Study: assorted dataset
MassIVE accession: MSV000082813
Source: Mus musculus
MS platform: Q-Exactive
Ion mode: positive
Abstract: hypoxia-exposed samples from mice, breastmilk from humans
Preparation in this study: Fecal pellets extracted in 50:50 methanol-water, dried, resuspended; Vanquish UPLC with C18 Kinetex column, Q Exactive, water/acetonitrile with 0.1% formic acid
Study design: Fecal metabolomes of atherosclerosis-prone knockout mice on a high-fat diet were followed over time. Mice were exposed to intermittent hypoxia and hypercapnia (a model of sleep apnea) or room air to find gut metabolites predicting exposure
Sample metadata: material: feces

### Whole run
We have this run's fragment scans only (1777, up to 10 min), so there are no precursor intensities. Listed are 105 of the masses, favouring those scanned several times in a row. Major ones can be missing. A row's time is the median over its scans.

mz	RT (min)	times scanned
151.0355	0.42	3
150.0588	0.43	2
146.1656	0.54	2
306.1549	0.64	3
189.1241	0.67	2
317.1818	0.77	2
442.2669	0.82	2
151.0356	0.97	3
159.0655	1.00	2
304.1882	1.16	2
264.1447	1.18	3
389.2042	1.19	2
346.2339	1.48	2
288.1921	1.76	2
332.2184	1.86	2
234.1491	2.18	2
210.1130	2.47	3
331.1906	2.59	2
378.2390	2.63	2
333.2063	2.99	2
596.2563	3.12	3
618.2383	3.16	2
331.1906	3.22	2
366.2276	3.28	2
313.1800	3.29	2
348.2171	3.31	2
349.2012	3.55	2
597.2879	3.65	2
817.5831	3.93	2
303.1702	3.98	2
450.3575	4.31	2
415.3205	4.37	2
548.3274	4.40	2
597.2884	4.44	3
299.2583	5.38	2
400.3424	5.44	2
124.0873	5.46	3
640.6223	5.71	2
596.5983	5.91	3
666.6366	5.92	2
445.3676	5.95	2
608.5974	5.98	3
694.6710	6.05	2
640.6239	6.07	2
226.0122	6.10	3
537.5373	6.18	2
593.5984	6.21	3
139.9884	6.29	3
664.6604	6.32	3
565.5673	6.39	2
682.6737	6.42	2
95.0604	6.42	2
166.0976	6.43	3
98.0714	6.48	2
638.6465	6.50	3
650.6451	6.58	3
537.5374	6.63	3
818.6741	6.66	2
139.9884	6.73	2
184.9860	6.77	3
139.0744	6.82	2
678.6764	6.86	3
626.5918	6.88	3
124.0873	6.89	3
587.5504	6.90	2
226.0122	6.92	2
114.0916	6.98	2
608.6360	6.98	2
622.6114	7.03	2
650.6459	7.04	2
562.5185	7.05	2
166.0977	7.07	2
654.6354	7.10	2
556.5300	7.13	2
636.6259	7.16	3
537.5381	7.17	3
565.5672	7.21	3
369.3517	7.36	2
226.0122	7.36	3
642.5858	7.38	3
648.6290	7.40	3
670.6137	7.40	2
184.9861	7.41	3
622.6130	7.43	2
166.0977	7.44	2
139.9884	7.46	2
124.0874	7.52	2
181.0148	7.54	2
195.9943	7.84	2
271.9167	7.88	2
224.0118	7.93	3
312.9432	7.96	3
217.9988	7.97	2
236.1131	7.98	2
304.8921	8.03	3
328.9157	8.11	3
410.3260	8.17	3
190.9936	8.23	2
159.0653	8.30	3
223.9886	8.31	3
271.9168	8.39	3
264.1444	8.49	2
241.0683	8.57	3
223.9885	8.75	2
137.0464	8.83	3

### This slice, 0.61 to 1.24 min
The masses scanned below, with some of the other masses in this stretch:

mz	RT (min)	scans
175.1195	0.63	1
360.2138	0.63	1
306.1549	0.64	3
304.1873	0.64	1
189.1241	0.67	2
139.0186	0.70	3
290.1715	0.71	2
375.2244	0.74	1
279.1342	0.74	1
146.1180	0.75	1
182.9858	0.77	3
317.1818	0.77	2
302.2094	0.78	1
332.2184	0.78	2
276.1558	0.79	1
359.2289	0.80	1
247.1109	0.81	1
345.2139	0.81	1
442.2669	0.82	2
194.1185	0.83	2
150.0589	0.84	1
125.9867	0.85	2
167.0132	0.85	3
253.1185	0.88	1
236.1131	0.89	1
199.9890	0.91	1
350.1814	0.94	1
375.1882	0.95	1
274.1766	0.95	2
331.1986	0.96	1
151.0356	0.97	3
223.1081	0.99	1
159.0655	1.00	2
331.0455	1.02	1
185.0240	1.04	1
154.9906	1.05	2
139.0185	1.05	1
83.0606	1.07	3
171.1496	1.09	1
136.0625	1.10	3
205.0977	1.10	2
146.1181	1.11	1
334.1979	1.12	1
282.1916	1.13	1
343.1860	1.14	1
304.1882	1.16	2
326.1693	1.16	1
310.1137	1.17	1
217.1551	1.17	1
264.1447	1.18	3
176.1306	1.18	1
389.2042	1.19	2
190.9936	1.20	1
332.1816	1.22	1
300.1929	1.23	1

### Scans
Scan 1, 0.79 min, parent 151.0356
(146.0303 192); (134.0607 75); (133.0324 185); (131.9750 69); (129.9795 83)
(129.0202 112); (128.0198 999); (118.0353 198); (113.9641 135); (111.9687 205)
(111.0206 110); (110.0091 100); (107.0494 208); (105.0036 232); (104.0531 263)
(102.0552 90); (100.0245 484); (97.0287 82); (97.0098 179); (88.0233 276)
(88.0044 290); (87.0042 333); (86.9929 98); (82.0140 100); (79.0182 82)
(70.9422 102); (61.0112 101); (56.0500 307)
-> Likely magnesium adduct ion: MgC5H7N2O2+.

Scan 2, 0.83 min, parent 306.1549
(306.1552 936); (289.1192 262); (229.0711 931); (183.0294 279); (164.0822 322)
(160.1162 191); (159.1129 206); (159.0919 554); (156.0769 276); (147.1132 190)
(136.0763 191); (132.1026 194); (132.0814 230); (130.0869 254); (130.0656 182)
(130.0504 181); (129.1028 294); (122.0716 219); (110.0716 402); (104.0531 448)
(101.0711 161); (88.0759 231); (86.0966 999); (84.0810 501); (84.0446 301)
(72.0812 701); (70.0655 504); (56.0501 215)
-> Tentative composition C12H21N5NaO3+. The call may need more than this one scan.
Peak formulas, by exact mass:
306.1552 C12H21N5NaO3+ precursor
164.0822 C8H10N3O+ (loss of C4H11N2NaO2)
159.1129 C7H15N2O2+ (loss of C5H6N3NaO)
159.0919 C10H11N2+
156.0769 C6H10N3O2+ (loss of C6H11N2NaO)
147.1132 C6H15N2O2+ (loss of C6H6N3NaO)
136.0763 C8H10NO+ (loss of C4H11N4NaO2)
132.1026 C6H14NO2+ (loss of C6H7N4NaO)
132.0814 C9H10N+ (loss of C3H11N4NaO3)
130.0869 C6H12NO2+ (loss of C6H9N4NaO)
130.0656 C9H8N+
130.0504 C5H8NO3+ (loss of C7H13N4Na)
129.1028 C6H13N2O+ (loss of C6H8N3NaO2)
122.0716 C6H8N3+ (loss of C6H13N2NaO3)
110.0716 C5H8N3+ (loss of C7H13N2NaO3)
101.0711 C4H9N2O+
88.0759 C4H10NO+
86.0966 C5H12N+
84.0810 C5H10N+
84.0446 C4H6NO+
72.0812 C4H10N+
70.0655 C4H8N+
56.0501 C3H6N+

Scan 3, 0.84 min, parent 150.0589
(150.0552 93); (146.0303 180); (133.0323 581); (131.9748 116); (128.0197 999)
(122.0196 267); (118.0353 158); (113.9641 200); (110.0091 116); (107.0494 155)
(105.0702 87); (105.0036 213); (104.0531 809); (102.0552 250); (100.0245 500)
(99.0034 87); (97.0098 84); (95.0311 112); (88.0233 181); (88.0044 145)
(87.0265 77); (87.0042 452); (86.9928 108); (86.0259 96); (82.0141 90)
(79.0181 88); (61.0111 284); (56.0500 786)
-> Ion formula C5H12NO2S+; adduct and structure open. Some main peaks are unassigned, so the spectrum may be mixed.

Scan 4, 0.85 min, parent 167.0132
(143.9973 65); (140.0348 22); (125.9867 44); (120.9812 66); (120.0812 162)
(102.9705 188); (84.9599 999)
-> Likely calcium adduct ion: CaC5H7N2O2+.

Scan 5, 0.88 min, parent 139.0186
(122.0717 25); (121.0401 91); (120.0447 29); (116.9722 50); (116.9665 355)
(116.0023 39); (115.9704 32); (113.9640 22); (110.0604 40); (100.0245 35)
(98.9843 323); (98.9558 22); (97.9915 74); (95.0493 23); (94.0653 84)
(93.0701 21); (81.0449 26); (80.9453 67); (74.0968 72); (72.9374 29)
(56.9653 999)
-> Likely calcium adduct ion: CaC4H7N2O+.

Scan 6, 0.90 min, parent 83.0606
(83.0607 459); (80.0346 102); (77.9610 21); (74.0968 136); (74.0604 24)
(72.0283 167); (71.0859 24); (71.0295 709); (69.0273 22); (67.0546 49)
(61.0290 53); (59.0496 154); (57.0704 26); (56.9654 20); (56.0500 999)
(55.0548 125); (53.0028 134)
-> Ion C4H7N2+, likely [M+H]+ of C4H6N2; structure open.

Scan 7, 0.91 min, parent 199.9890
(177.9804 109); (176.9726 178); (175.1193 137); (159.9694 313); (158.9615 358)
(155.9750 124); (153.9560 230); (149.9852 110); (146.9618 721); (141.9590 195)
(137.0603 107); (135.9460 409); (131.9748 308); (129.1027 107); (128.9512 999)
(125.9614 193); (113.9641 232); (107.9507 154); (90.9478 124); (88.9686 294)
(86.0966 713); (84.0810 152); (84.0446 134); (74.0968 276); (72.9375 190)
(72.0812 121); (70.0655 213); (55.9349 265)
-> Reads as inorganic or metal-containing ion.

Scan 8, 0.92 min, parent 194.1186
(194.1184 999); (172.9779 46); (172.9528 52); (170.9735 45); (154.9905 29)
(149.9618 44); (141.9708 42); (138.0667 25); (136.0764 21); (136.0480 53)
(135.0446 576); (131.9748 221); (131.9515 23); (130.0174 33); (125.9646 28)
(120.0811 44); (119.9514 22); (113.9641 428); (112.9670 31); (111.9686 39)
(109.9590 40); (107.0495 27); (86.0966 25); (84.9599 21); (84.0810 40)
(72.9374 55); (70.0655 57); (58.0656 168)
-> Ion C11H16NO2+, likely [M+H]+ of C11H15NO2; structure open.
Peak formulas, by exact mass:
194.1184 C11H16NO2+ precursor
135.0446 C8H7O2+ (loss of C3H9N)
120.0811 C8H10N+ (loss of C3H6O2)
107.0495 C7H7O+ (loss of C4H9NO)
86.0966 C5H12N+ (loss of C6H4O2)
84.0810 C5H10N+ (loss of C6H6O2)
70.0655 C4H8N+ (loss of C7H8O2)
58.0656 C3H8N+ (loss of C8H8O2)

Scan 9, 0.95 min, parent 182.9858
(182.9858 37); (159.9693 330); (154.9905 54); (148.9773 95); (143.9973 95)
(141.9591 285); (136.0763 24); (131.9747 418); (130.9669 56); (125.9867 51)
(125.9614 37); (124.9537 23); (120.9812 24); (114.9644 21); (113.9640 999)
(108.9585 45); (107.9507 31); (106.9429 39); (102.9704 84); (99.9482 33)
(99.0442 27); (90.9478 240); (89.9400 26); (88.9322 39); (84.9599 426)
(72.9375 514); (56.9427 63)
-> Reads as inorganic or metal-containing ion.

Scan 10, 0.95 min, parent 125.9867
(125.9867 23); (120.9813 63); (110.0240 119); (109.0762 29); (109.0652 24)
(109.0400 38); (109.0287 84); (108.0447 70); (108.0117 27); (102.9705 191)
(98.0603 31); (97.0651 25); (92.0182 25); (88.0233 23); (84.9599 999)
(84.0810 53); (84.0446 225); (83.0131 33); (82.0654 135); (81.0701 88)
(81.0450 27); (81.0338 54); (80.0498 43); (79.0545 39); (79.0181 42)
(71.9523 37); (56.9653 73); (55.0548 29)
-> Likely calcium adduct ion: CaC3H4NO2+.

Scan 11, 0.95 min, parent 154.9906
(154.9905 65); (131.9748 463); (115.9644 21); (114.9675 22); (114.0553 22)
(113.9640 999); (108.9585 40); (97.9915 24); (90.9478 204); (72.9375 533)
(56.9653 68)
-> Reads as inorganic or metal-containing ion.

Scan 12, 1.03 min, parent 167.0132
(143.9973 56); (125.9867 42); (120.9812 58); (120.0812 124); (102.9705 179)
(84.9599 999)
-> Likely calcium adduct ion: CaC5H7N2O2+.

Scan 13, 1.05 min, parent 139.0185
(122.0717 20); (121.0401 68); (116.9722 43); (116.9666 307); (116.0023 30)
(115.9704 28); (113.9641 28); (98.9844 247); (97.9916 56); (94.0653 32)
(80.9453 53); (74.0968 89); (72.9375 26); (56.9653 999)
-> Likely calcium adduct ion: CaC4H7N2O+.

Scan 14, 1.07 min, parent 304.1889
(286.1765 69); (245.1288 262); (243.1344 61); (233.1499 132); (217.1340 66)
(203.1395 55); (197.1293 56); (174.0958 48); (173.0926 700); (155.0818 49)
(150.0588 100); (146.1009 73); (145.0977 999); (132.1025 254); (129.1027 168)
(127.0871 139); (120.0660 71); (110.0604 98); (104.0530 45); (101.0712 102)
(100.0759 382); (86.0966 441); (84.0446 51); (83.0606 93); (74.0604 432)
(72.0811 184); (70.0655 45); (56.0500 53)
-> Small ions: 173.0926 C7H13N2O3+, 145.0977 C6H13N2O2+, 132.1025 C6H14NO2+, 129.1027 C6H13N2O+, 127.0871 C6H11N2O+, 120.0660 C4H10NO3+, 110.0604 C6H8NO+, 101.0712 C4H9N2O+, 100.0759 C5H10NO+, 86.0966 C5H12N+, 84.0446 C4H6NO+, 83.0606 C4H7N2+, 74.0604 C3H8NO+, 72.0811 C4H10N+, 56.0500 C3H6N+.

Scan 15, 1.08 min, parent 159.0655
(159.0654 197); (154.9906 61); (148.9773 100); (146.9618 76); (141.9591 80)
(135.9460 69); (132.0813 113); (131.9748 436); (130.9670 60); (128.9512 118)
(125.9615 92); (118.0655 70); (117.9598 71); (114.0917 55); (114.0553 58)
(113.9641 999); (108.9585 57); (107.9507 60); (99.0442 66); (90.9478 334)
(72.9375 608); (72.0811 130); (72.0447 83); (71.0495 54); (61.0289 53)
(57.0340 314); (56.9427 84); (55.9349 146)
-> Ion formula C7H11O4+; adduct and structure open. This scan alone may not settle the call. Some main peaks are unassigned, so the spectrum may be mixed.

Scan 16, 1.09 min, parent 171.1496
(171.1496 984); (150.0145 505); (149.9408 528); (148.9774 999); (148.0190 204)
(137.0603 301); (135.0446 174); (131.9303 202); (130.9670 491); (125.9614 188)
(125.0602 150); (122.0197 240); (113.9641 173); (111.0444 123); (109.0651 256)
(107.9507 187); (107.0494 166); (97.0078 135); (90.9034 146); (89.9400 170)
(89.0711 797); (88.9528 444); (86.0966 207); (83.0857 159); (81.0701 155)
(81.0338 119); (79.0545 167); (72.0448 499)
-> Ion formula C9H19N2O+; adduct and structure open. Some main peaks are unassigned, so the spectrum may be mixed.

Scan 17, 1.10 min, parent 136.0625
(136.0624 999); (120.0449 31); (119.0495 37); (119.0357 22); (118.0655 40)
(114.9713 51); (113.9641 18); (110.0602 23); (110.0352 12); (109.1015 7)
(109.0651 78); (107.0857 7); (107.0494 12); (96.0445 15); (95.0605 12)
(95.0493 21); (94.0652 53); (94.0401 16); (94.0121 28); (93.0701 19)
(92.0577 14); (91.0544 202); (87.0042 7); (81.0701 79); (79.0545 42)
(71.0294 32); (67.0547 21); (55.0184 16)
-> Tentative composition C5H6N5+.

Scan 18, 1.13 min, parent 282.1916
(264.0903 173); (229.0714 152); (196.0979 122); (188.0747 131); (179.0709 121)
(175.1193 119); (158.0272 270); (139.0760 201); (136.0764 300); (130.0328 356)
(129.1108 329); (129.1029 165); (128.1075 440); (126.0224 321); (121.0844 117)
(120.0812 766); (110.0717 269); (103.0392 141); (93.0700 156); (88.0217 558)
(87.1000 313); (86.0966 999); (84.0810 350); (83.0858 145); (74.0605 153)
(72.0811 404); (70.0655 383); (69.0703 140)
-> Tentative composition C12H28NO6+. The call may need more than this one scan.
Peak formulas, by exact mass:
139.0760 C8H11O2+
103.0392 C4H7O3+
93.0700 C7H9+
83.0858 C6H11+
69.0703 C5H9+

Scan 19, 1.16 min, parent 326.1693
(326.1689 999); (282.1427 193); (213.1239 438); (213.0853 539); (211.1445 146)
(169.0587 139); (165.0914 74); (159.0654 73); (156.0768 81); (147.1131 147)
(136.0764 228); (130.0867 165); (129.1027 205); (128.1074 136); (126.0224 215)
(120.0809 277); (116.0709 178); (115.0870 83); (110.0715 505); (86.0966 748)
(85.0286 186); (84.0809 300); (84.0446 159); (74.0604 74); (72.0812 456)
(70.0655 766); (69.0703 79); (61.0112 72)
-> Ion C13H25N3NaO5+, likely [M+Na]+ of C13H25N3O5; structure open.
Peak formulas, by exact mass:
326.1689 C13H25N3NaO5+ precursor
282.1427 C11H21N3NaO4+ (loss of C2H4O)
213.1239 C10H17N2O3+ (loss of C3H8NNaO2)
213.0853 C7H14N2NaO4+ (loss of C6H11NO)
211.1445 C11H19N2O2+ (loss of C2H6NNaO3)
169.0587 C5H10N2NaO3+ (loss of C8H15NO2)
165.0914 C10H13O2+
159.0654 C7H11O4+ (loss of C6H14N3NaO)
156.0768 C6H10N3O2+ (loss of C7H15NaO3)
147.1131 C6H15N2O2+ (loss of C7H10NNaO3)
136.0764 C8H10NO+
130.0867 C6H12NO2+ (loss of C7H13N2NaO3)
129.1027 C6H13N2O+ (loss of C7H12NNaO4)
128.1074 C7H14NO+ (loss of C6H11N2NaO4)
120.0809 C8H10N+
116.0709 C5H10NO2+
115.0870 C5H11N2O+
110.0715 C5H8N3+
86.0966 C5H12N+
85.0286 C4H5O2+
84.0809 C5H10N+
84.0446 C4H6NO+
74.0604 C3H8NO+
72.0812 C4H10N+
70.0655 C4H8N+
69.0703 C5H9+

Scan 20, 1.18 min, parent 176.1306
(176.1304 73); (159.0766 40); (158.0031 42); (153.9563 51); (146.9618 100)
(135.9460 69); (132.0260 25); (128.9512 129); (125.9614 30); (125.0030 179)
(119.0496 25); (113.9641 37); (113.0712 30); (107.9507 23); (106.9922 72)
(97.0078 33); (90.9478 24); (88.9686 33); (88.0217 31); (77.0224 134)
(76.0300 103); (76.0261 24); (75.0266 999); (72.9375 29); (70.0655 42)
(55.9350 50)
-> Tentative composition C8H19N2S+. The selected precursor is its M+1 isotope peak.

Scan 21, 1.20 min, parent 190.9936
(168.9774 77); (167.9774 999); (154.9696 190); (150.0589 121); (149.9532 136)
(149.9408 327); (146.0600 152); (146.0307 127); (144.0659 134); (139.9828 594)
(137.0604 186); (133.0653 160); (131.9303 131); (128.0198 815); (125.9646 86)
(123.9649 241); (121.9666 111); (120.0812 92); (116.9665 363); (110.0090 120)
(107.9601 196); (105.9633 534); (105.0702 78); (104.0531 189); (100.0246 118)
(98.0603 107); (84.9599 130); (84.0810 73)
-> Reads as inorganic or metal-containing ion.

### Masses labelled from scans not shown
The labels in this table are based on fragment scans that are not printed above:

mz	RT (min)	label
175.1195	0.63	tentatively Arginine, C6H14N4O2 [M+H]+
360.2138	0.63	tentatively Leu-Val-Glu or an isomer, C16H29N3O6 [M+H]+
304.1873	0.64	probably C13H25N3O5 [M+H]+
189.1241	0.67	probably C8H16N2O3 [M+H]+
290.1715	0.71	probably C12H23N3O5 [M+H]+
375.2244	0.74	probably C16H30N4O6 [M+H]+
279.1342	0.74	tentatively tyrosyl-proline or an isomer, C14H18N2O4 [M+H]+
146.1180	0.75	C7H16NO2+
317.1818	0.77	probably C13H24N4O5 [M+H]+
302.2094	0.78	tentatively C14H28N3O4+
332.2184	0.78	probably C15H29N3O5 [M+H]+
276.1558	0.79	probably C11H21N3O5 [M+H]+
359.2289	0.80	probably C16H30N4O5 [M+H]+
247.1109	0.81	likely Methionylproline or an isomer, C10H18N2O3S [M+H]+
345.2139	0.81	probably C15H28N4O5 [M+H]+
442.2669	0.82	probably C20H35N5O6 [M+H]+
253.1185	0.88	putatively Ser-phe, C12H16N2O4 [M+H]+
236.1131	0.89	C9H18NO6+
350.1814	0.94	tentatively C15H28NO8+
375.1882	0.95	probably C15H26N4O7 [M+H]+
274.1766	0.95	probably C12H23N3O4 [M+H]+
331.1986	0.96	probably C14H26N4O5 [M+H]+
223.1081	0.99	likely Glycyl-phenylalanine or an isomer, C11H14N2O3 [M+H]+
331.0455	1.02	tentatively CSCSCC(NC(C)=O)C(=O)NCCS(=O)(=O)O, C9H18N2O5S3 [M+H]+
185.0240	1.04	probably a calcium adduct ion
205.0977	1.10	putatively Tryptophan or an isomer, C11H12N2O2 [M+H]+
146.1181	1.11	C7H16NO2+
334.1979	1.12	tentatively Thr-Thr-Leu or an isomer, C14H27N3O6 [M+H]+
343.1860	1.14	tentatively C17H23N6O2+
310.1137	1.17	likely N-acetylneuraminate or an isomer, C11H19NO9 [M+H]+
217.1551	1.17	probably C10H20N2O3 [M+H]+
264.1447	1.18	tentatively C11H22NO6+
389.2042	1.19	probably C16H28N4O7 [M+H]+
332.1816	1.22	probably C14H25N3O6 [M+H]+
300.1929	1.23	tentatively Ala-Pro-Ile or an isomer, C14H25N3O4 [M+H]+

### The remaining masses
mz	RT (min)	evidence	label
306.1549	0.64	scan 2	tentatively C12H21N5NaO3+
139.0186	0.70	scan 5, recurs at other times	probably a calcium adduct ion (perhaps background, or a peak's tail)
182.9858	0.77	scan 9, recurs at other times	probably an inorganic or metal-containing ion (perhaps background, or a peak's tail)
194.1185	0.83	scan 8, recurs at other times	probably C11H15NO2 [M+H]+ (perhaps background, or a peak's tail)
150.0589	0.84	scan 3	probably C5H12NO2S+ (the spectrum may be mixed)
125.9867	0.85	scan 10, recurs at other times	probably a calcium adduct ion (perhaps background, or a peak's tail)
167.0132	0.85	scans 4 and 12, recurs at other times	probably a calcium adduct ion (perhaps background, or a peak's tail)
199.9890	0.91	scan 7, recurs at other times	probably an inorganic or metal-containing ion (perhaps background, or a peak's tail)
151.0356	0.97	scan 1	probably a magnesium adduct ion
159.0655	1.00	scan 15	probably C7H11O4+ (the spectrum may be mixed)
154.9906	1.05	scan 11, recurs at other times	probably an inorganic or metal-containing ion (perhaps background, or a peak's tail)
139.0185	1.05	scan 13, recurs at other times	probably a calcium adduct ion (perhaps background, or a peak's tail)
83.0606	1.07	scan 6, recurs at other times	probably C4H6N2 [M+H]+ (perhaps background, or a peak's tail)
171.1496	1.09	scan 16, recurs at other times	probably C9H19N2O+ (the spectrum may be mixed) (perhaps background, or a peak's tail)
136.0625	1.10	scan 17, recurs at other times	tentatively C5H6N5+ (perhaps background, or a peak's tail)
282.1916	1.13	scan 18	tentatively C12H28NO6+
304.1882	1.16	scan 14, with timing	probably [M+H]+ of the molecule that gives 326.1693 (C13H25N3O5)
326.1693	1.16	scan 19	probably C13H25N3O5 [M+Na]+
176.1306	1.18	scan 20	perhaps an isotope peak of C8H19N2S+
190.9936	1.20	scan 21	probably an inorganic or metal-containing ion

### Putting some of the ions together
- At 1.16 min, 2 masses probably come from one molecule, C13H25N3O5: 326.1693 [M+Na]+ and 304.1882 [M+H]+.